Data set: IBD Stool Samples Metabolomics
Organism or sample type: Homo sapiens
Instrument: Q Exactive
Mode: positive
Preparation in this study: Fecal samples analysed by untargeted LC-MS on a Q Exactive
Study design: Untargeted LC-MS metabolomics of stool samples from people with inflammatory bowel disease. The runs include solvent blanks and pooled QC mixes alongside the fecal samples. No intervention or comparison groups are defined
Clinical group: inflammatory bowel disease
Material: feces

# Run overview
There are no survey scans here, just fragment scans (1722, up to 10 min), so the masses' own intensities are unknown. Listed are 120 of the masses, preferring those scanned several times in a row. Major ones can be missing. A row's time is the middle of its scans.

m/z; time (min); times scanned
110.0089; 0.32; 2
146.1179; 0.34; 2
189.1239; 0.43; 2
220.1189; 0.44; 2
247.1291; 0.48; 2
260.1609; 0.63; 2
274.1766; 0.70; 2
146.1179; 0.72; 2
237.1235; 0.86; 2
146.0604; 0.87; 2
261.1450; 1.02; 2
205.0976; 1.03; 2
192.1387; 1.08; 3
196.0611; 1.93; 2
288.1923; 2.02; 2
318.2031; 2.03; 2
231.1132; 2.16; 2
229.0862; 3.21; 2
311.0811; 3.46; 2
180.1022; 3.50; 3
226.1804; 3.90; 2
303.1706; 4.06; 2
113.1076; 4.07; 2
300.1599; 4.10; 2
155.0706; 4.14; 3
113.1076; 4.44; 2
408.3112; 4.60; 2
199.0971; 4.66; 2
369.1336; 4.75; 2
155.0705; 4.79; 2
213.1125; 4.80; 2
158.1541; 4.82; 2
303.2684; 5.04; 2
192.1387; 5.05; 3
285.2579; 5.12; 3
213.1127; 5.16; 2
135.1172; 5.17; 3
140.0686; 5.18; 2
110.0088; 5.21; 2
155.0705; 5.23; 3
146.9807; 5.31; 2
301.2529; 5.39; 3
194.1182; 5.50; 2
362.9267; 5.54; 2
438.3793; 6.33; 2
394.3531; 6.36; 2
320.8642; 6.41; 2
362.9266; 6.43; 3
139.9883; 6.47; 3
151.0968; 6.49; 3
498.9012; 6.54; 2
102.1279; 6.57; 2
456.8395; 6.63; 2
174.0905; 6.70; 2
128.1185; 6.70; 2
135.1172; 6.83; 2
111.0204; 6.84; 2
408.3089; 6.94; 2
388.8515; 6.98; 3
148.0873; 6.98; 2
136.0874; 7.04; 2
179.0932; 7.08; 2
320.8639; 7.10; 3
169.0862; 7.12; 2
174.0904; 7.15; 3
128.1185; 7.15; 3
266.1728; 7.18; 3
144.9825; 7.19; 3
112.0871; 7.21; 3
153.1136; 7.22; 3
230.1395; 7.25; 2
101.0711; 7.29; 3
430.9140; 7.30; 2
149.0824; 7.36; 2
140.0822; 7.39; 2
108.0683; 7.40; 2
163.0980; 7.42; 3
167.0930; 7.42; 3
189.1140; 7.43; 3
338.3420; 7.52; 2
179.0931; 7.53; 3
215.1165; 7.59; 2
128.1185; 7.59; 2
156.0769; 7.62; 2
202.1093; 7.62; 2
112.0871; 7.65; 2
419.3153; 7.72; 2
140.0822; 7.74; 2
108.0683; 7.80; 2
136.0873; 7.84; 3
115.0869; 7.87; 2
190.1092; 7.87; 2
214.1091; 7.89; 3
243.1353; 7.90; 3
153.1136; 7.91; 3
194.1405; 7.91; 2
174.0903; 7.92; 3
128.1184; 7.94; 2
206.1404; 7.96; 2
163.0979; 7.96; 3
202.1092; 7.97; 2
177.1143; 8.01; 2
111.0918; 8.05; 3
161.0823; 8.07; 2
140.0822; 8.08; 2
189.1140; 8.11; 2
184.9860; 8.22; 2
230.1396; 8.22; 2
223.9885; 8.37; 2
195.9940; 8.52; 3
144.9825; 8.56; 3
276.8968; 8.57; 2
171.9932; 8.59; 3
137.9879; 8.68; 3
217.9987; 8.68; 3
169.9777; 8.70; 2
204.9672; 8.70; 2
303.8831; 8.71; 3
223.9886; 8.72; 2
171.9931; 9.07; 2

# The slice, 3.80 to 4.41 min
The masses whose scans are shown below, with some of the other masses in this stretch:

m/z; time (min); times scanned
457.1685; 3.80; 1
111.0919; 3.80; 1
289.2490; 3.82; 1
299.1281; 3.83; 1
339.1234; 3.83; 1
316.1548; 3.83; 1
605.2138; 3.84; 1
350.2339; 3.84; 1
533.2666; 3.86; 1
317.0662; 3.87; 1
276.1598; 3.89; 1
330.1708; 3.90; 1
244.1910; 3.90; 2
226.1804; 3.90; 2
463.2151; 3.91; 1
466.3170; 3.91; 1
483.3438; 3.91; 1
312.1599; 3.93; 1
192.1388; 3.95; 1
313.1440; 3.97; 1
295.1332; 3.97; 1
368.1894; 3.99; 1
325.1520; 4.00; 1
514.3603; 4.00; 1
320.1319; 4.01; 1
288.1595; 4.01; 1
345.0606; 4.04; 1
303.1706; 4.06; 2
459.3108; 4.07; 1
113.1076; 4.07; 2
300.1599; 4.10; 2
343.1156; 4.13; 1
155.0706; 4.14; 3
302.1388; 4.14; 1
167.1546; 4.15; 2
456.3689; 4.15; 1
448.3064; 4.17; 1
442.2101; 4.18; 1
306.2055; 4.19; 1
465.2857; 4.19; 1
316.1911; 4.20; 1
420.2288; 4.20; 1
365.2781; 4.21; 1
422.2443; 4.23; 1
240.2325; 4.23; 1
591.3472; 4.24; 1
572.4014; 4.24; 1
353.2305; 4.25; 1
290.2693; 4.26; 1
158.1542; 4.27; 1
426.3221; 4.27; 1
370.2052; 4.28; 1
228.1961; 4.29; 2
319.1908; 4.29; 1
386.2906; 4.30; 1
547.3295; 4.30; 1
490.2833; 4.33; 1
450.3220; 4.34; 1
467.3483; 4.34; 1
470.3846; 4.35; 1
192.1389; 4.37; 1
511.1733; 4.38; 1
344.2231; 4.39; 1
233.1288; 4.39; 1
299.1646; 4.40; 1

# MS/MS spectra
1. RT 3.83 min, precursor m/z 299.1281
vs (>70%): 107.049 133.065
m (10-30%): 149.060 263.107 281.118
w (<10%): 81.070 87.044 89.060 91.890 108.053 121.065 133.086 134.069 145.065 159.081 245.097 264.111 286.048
Putatively Enterolactone (C18H18O4, [M+H]+): O=C1OCC(Cc2cccc(O)c2)C1Cc1cccc(O)c1

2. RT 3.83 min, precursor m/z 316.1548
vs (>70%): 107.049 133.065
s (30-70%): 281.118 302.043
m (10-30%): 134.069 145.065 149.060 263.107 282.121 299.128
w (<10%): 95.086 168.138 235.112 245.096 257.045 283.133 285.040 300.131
Comes out with scan 1, and together they fit one molecule, C18H18O4, as [M+H]+ there and [M+NH4]+ here. Peaks explained: 281.118 C18H17O3+, 263.107 C18H15O2+, 133.065 C9H9O+, 107.049 C7H7O+. Tentative: Enterolactone (C18H18O4, [M+NH4]+), O=C1OCC(Cc2cccc(O)c2)C1Cc1cccc(O)c1, or a close isomer.

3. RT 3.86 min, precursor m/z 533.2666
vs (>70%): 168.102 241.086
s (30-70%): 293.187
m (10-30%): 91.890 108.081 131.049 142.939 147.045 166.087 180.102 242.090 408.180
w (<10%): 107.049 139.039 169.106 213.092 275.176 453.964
Low-mass fragments fit 166.087 C9H12NO2+, 139.039 C7H7O3+, 108.081 C7H10N+, 107.049 C7H7O+. Formula: undetermined. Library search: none.

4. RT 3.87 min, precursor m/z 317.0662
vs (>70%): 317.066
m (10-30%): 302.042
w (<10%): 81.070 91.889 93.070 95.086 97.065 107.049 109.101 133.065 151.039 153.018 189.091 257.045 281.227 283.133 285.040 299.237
Fragments: 285.040 C15H9O6+, 107.049 C7H7O+. Ion formula C16H13O7+; adduct and structure open.

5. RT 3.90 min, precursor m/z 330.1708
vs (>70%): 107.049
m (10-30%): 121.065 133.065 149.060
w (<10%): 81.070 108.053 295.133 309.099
Assigned product ions: 149.060 C9H9O2+, 107.049 C7H7O+. Likely formula C19H20O4 ([M+NH4]+, ion C19H24NO4+).

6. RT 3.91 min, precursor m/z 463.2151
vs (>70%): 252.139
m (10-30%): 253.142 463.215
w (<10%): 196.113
Fragment formulas: 252.139 C17H18NO+, 196.113 C14H14N+. desmethyl loperamide, CNC(=O)C(CCN1CCC(O)(c2ccc(Cl)cc2)CC1)(c1ccccc1)c1ccccc1; C28H31ClN2O2, [M+H]+. No standard was run.
Possible structures for C28H31ClN2O2 [M+H]+ (probability):
desmethyl loperamide, CNC(=O)C(CCN1CCC(O)(c2ccc(Cl)cc2)CC1)(c1ccccc1)c1ccccc1 (99%)
other (1%)

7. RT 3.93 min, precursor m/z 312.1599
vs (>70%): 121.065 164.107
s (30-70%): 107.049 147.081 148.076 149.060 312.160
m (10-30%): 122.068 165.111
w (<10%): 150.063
Assigned ions: 164.107 C10H14NO+, 149.060 C9H9O2+, 148.076 C9H10NO+, 147.081 C10H11O+, 121.065 C8H9O+, 107.049 C7H7O+. Ion formula C19H22NO3+; adduct and structure open.

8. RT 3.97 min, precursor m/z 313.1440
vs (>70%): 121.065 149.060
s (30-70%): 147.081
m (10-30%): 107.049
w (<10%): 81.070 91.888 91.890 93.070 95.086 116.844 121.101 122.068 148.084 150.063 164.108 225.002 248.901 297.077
Elutes with scan 5, and the two masses fit one molecule, C19H20O4, as [M+NH4]+ there and [M+H]+ here. The ion is then C19H21O4+.
Possible structures for C19H20O4 [M+H]+ (probability):
O=C(CCc1cccc(O)c1)CC(=O)CCc1cccc(O)c1 (in silico) (16%)
other (84%)

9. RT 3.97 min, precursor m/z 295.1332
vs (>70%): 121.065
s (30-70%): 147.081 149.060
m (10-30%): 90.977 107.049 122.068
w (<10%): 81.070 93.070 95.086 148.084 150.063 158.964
Comes out with scan 5, and together they fit one molecule, C19H20O4, as [M+NH4]+ there and [M+H-H2O]+ here. That would make the ion C19H19O3+.

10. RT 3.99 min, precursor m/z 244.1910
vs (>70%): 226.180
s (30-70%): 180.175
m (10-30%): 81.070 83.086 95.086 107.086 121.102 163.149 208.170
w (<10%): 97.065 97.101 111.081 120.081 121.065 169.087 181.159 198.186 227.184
Peaks explained: 226.180 C13H24NO2+, 180.175 C12H22N+, 83.086 C6H11+, 81.070 C6H9+. Likely formula C13H25NO3 ([M+H]+, ion C13H26NO3+). Likely class: Fatty Acyls.
Possible structures for C13H25NO3 [M+H]+ (probability):
13-amino-13-oxotridecanoic acid, NC(=O)CCCCCCCCCCCC(=O)O (in silico) (21%)
other (79%)

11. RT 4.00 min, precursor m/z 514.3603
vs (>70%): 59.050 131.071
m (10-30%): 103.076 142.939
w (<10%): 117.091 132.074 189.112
Peaks explained: 131.071 C6H11O3+, 117.091 C6H13O2+, 103.076 C5H11O2+, 59.050 C3H7O+. Likely formula C24H48O10 ([M+NH4]+, ion C24H52NO10+).
Possible structures for C24H48O10 [M+NH4]+ (probability):
CC(O)COC(C)COC(C)COC(C)COC(C)COC(C)COC(C)COC(C)C(=O)O (in silico) (16%)
CC(O)COC(C)COC(C)COC(C)C(=O)OC(C)COC(C)COC(C)COC(C)CO (8%)
CC(O)COC(C)COC(C)COC(C)COC(C)COC(C)COC(C)COCCC(=O)O (4%)
other (72%)

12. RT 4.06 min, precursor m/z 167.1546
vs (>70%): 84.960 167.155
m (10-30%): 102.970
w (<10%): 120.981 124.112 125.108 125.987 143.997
Best ion formula, uncertain: C10H19N2+. The call may need more than this one scan. Much of the strong signal is not assigned to this ion.

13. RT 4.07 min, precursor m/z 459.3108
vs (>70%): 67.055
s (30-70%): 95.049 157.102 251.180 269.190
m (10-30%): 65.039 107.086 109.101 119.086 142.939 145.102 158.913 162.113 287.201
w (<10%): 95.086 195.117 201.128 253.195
Assigned product ions: 269.190 C19H25O+, 67.055 C5H7+. Likely formula C28H42O5 ([M+H]+, ion C28H43O5+). Likely class: Steroids and steroid derivatives.
Possible structures for C28H42O5 [M+H]+ (probability):
Sominone, CC1=C(CO)C(=O)OC(C(C)C2CCC3C4CC=C5CC(O)CC(O)C5(C)C4CCC23C)C1 (45%)
CC1=C(CO)C(=O)OC(C(C)C2CCC3C4C(O)CC5CCCC(=O)C5(C)C4CCC23C)C1 (in silico) (3%)
other (52%)

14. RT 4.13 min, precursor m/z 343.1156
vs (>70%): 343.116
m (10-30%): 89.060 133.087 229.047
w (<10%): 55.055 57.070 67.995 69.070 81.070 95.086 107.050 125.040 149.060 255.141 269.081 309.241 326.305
[M+Na]+ of C17H20O6; probably mycophenolic acid, COc1c(C)c2c(c(O)c1CC=C(C)CCC(=O)O)C(=O)OC2 or a near isomer. A better scan would help confirm this.
Possible structures for C17H20O6 [M+Na]+ (probability):
mycophenolic acid, COc1c(C)c2c(c(O)c1CC=C(C)CCC(=O)O)C(=O)OC2 (26%)
COc1c(C)c2c(c(O)c1CCC1(C)CCC(=O)O1)C(=O)OC2 (4%)
other (70%)

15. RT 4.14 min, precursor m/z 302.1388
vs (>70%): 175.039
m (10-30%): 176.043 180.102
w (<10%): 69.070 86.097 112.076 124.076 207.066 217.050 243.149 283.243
Assigned ions: 217.050 C12H9O4+, 180.102 C10H14NO2+, 175.039 C10H7O3+, 112.076 C6H10NO+. Likely formula C17H19NO4 ([M+H]+, ion C17H20NO4+).
Possible structures for C17H19NO4 [M+H]+ (probability):
CC(=O)C(=Cc1ccc2c(c1)OCO2)C(=O)N1CCCCC1 (in silico) (15%)
other (85%)

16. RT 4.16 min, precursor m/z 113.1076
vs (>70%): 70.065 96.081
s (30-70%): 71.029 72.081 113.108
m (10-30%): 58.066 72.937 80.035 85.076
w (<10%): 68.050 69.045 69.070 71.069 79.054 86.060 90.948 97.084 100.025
Peaks explained: 96.081 C6H10N+, 70.065 C4H8N+. Ion formula C6H13N2+; adduct and structure open.

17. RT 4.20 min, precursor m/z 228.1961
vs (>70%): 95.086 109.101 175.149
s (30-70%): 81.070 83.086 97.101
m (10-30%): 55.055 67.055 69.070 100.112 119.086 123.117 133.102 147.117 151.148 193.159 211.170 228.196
Fragments: 175.149 C13H19+, 109.101 C8H13+, 95.086 C7H11+, 83.086 C6H11+. Ion formula C13H26NO2+; adduct and structure open. Likely class: Fatty Acyls.

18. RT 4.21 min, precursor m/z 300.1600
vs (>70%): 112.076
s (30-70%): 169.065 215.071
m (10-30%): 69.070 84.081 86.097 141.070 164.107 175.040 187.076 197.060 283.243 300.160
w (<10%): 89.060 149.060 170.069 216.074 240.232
Assigned ions: 215.071 C13H11O3+, 187.076 C12H11O2+, 169.065 C12H9O+, 112.076 C6H10NO+, 86.097 C5H12N+, 69.070 C5H9+. Likely formula C18H21NO3 ([M+H]+, ion C18H22NO3+).
Possible structures for C18H21NO3 [M+H]+ (probability):
O=C(C=CC=CC=Cc1ccc(O)c(O)c1)N1CCCCC1 (45%)
O=C(CC=CC=Cc1ccc2c(c1)OCO2)N1CCCCC1 (9%)
other (46%)

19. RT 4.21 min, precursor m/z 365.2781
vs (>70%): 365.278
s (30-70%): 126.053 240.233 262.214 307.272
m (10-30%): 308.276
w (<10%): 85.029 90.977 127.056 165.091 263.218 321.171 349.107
Assigned ions: 307.272 C17H36N2NaO+, 262.214 C15H29NNaO+, 126.053 C4H9NNaO2+. Lauramidopropyl betaine, CCCCCCCCCCCC(=O)NCCC[N+](C)(C)CC(=O)[O-] or a close isomer (C19H38N2O3, [M+Na]+).

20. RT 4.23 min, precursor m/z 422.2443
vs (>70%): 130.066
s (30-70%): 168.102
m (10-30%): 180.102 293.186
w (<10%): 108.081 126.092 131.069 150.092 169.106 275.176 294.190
Fragments: 168.102 C9H14NO2+, 130.066 C9H8N+. Likely formula C25H31N3O3 ([M+H]+, ion C25H32N3O3+).

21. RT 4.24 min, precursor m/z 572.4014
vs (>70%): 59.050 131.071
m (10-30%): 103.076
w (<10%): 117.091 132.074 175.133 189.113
Assigned ions: 131.071 C6H11O3+, 103.076 C5H11O2+, 59.050 C3H7O+. Likely formula C27H54O11 ([M+NH4]+, ion C27H58NO11+).
Possible structures for C27H54O11 [M+NH4]+ (probability):
CC(O)COC(C)COC(C)COC(C)COC(C)COC(C)COC(C)COC(C)COC(C)C(=O)O (in silico) (10%)
CC(O)COC(C)COC(C)COC(C)C(=O)OC(C)COC(C)COC(C)COC(C)COC(C)CO (8%)
CC(O)COC(C)COC(C)COC(C)COC(C)COC(C)COC(C)COC(C)COCCC(=O)O (7%)
other (75%)

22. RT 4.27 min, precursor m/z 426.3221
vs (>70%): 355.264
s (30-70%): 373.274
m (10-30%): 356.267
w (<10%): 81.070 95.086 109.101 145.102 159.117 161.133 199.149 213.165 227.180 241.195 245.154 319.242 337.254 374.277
Assigned ions: 373.274 C24H37O3+, 355.264 C24H35O2+, 213.165 C16H21+. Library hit: cholic acid; C24H40O5; [M+NH4]+; CC(CCC(=O)O)C1CCC2C3C(O)CC4CC(O)CCC4(C)C3CC(O)C12C.

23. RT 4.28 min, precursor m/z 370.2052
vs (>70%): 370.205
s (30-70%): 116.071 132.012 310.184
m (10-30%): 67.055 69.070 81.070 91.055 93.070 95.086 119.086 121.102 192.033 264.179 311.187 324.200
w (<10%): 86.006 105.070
Assigned product ions: 310.184 C17H28NO2S+, 264.179 C16H26NS+, 132.012 C4H6NO2S+, 116.071 C5H10NO2+. Likely formula C19H31NO4S ([M+H]+, ion C19H32NO4S+).

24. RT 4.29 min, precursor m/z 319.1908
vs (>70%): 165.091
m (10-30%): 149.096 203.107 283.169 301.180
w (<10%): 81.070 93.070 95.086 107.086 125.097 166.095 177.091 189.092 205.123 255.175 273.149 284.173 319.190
Assigned ions: 301.180 C19H25O3+, 283.169 C19H23O2+, 165.091 C10H13O2+. Ion formula C19H27O4+; adduct and structure open.

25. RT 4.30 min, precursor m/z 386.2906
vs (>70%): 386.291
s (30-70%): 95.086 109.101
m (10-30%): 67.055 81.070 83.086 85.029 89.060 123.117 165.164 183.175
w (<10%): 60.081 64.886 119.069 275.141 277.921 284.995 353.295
Peaks explained: 109.101 C8H13+, 95.086 C7H11+, 83.086 C6H11+. Ion formula C21H40NO5+; adduct and structure open.

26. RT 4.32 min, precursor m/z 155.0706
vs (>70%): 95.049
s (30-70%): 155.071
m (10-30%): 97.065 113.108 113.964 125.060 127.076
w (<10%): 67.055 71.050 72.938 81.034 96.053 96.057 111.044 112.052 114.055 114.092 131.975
Assigned ions: 127.076 C7H11O2+, 95.049 C6H7O+. Ion formula C8H11O3+; adduct and structure open.

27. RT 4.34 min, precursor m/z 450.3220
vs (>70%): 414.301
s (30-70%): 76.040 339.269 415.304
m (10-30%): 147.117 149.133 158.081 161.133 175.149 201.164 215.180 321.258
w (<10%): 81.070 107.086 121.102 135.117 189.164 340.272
Assigned product ions: 414.301 C26H40NO3+, 76.040 C2H6NO2+. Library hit: Glycoursodeoxycholic acid; C26H43NO5; [M+H]+; C12CCC3(C)C(C(C)CCC(=O)NCC(=O)O)CCC3C1C(O)CC1CC(O)CCC12C.

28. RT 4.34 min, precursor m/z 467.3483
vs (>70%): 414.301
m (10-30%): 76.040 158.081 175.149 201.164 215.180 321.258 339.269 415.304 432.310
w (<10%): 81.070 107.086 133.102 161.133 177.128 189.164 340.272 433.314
Appears at about the same time as scan 27, and the two masses fit one molecule, C26H43NO5, as [M+H]+ there and [M+NH4]+ here. Assigned product ions: 414.301 C26H40NO3+, 76.040 C2H6NO2+. Formula C26H43NO5, ion [M+NH4]+. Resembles Glycoursodeoxycholic acid (CC(CCC(=O)NCC(=O)O)C1CCC2C3C(O)CC4CC(O)CCC4(C)C3CCC12C) but not peak for peak; possibly an isomer.

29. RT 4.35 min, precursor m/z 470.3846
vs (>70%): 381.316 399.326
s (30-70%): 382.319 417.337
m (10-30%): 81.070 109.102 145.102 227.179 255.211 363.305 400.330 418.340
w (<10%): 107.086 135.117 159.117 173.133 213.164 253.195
Fragment formulas: 399.326 C27H43O2+, 381.316 C27H41O+. Likely formula C27H48O5 ([M+NH4]+, ion C27H52NO5+). Likely class: Steroids and steroid derivatives.
Possible structures for C27H48O5 [M+NH4]+ (probability):
5beta-Bufol, CC(CCCC(C)(O)CO)C1CCC2C3C(O)CC4CC(O)CCC4(C)C3CC(O)C12C (14%)
5b-Cholestane-3a,7a,12a,24,25-pentol, CC(CCC(O)C(C)(C)O)C1CCC2C3C(O)CC4CC(O)CCC4(C)C3CC(O)C12C (8%)
5b-Cholestane-3a,7a,12a,23R,25-pentol, CC(CC(O)CC(C)(C)O)C1CCC2C3C(O)CC4CC(O)CCC4(C)C3CC(O)C12C (5%)
5beta-cholestane-3alpha,7alpha,12alpha,24,26-pentol, CC(CO)C(O)CCC(C)C1CCC2C3C(O)CC4CC(O)CCC4(C)C3CC(O)C12C (4%)
other (69%)

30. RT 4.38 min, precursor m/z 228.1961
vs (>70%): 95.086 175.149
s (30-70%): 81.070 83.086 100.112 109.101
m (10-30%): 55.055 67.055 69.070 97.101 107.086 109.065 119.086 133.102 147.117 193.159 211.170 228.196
Fragment formulas: 175.149 C13H19+, 109.101 C8H13+, 95.086 C7H11+. Ion formula C13H26NO2+; adduct and structure open. Likely class: Fatty Acyls.

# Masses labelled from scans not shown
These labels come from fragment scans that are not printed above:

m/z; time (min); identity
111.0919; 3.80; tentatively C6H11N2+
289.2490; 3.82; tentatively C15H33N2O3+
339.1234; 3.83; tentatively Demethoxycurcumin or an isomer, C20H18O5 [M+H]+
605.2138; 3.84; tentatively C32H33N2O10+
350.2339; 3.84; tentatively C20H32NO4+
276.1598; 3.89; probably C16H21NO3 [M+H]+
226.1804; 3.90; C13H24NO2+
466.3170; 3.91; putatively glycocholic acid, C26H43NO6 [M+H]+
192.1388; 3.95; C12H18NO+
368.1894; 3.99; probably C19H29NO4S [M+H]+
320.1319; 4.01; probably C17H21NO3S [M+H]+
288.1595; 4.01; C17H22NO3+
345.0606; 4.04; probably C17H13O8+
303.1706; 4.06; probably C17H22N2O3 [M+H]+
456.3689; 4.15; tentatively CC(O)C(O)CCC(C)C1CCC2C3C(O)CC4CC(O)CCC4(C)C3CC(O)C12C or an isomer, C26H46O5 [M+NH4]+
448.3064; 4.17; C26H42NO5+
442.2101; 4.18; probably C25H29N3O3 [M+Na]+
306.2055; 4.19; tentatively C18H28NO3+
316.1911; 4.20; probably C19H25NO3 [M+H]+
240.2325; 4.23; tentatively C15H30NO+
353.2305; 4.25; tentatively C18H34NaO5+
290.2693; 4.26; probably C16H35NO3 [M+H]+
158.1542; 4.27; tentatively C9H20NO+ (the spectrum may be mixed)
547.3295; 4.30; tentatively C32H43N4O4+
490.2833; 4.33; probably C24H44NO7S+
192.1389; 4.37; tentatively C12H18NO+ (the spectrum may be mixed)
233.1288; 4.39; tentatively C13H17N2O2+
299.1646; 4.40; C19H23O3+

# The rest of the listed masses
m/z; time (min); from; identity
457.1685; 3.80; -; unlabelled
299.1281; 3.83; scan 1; putatively Enterolactone, C18H18O4 [M+H]+
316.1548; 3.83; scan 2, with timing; probably [M+NH4]+ of the molecule that gives 299.1281 (putatively Enterolactone)
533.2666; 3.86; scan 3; unlabelled
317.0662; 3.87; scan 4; C16H13O7+
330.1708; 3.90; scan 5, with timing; probably [M+NH4]+ of the molecule that gives 313.1440 (C19H20O4)
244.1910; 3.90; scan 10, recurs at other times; probably C13H25NO3 [M+H]+ (perhaps background, or a peak's tail)
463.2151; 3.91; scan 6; desmethyl loperamide, C28H31ClN2O2 [M+H]+
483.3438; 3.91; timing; probably [M+NH4]+ of the molecule that gives 466.3170 (putatively glycocholic acid)
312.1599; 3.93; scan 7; C19H22NO3+
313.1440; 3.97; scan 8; probably C19H20O4 [M+H]+
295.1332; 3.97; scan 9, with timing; probably [M+H-H2O]+ of the molecule that gives 313.1440 (C19H20O4)
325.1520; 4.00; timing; probably [M+Na]+ of the molecule that gives 303.1706 (C17H22N2O3)
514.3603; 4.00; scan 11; probably C24H48O10 [M+NH4]+
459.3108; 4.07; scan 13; probably C28H42O5 [M+H]+
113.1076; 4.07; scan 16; C6H13N2+
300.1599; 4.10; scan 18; probably C18H21NO3 [M+H]+
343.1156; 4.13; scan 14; likely mycophenolic acid or an isomer, C17H20O6 [M+Na]+
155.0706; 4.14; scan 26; C8H11O3+
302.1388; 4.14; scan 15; probably C17H19NO4 [M+H]+
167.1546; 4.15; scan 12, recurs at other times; tentatively C10H19N2+ (the spectrum may be mixed) (perhaps background, or a peak's tail)
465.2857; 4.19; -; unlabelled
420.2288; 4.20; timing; probably [M+H]+ of the molecule that gives 442.2101 (C25H29N3O3)
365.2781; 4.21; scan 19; Lauramidopropyl betaine or an isomer, C19H38N2O3 [M+Na]+, usually a lab contaminant
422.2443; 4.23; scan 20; probably C25H31N3O3 [M+H]+
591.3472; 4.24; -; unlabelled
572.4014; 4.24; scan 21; probably C27H54O11 [M+NH4]+
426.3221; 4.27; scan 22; putatively cholic acid, C24H40O5 [M+NH4]+
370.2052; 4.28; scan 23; probably C19H31NO4S [M+H]+
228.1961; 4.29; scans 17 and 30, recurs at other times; C13H26NO2+ (perhaps background, or a peak's tail)
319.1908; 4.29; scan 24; C19H27O4+
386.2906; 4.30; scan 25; C21H40NO5+
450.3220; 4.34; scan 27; putatively Glycoursodeoxycholic acid, C26H43NO5 [M+H]+
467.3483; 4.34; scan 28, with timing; probably [M+NH4]+ of the molecule that gives 450.3220 (putatively Glycoursodeoxycholic acid)
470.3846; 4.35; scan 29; probably C27H48O5 [M+NH4]+
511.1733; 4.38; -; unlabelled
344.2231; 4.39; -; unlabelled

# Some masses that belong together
- At 3.83 min, 2 masses probably come from one molecule, putatively Enterolactone (C18H18O4): 299.1281 [M+H]+ and 316.1548 [M+NH4]+.
- At 3.91 min, 2 masses probably come from one molecule, putatively glycocholic acid (C26H43NO6): 466.3170 [M+H]+ and 483.3438 [M+NH4]+.
- At 3.97 min, 3 masses probably come from one molecule, C19H20O4: 313.1440 [M+H]+, 330.1708 [M+NH4]+ and 295.1332 [M+H-H2O]+.
- At 4.06 min, 2 masses probably come from one molecule, C17H22N2O3: 303.1706 [M+H]+ and 325.1520 [M+Na]+.
- At 4.18 min, 2 masses probably come from one molecule, C25H29N3O3: 442.2101 [M+Na]+ and 420.2288 [M+H]+.
- At 4.34 min, 2 masses probably come from one molecule, putatively Glycoursodeoxycholic acid (C26H43NO5): 450.3220 [M+H]+ and 467.3483 [M+NH4]+.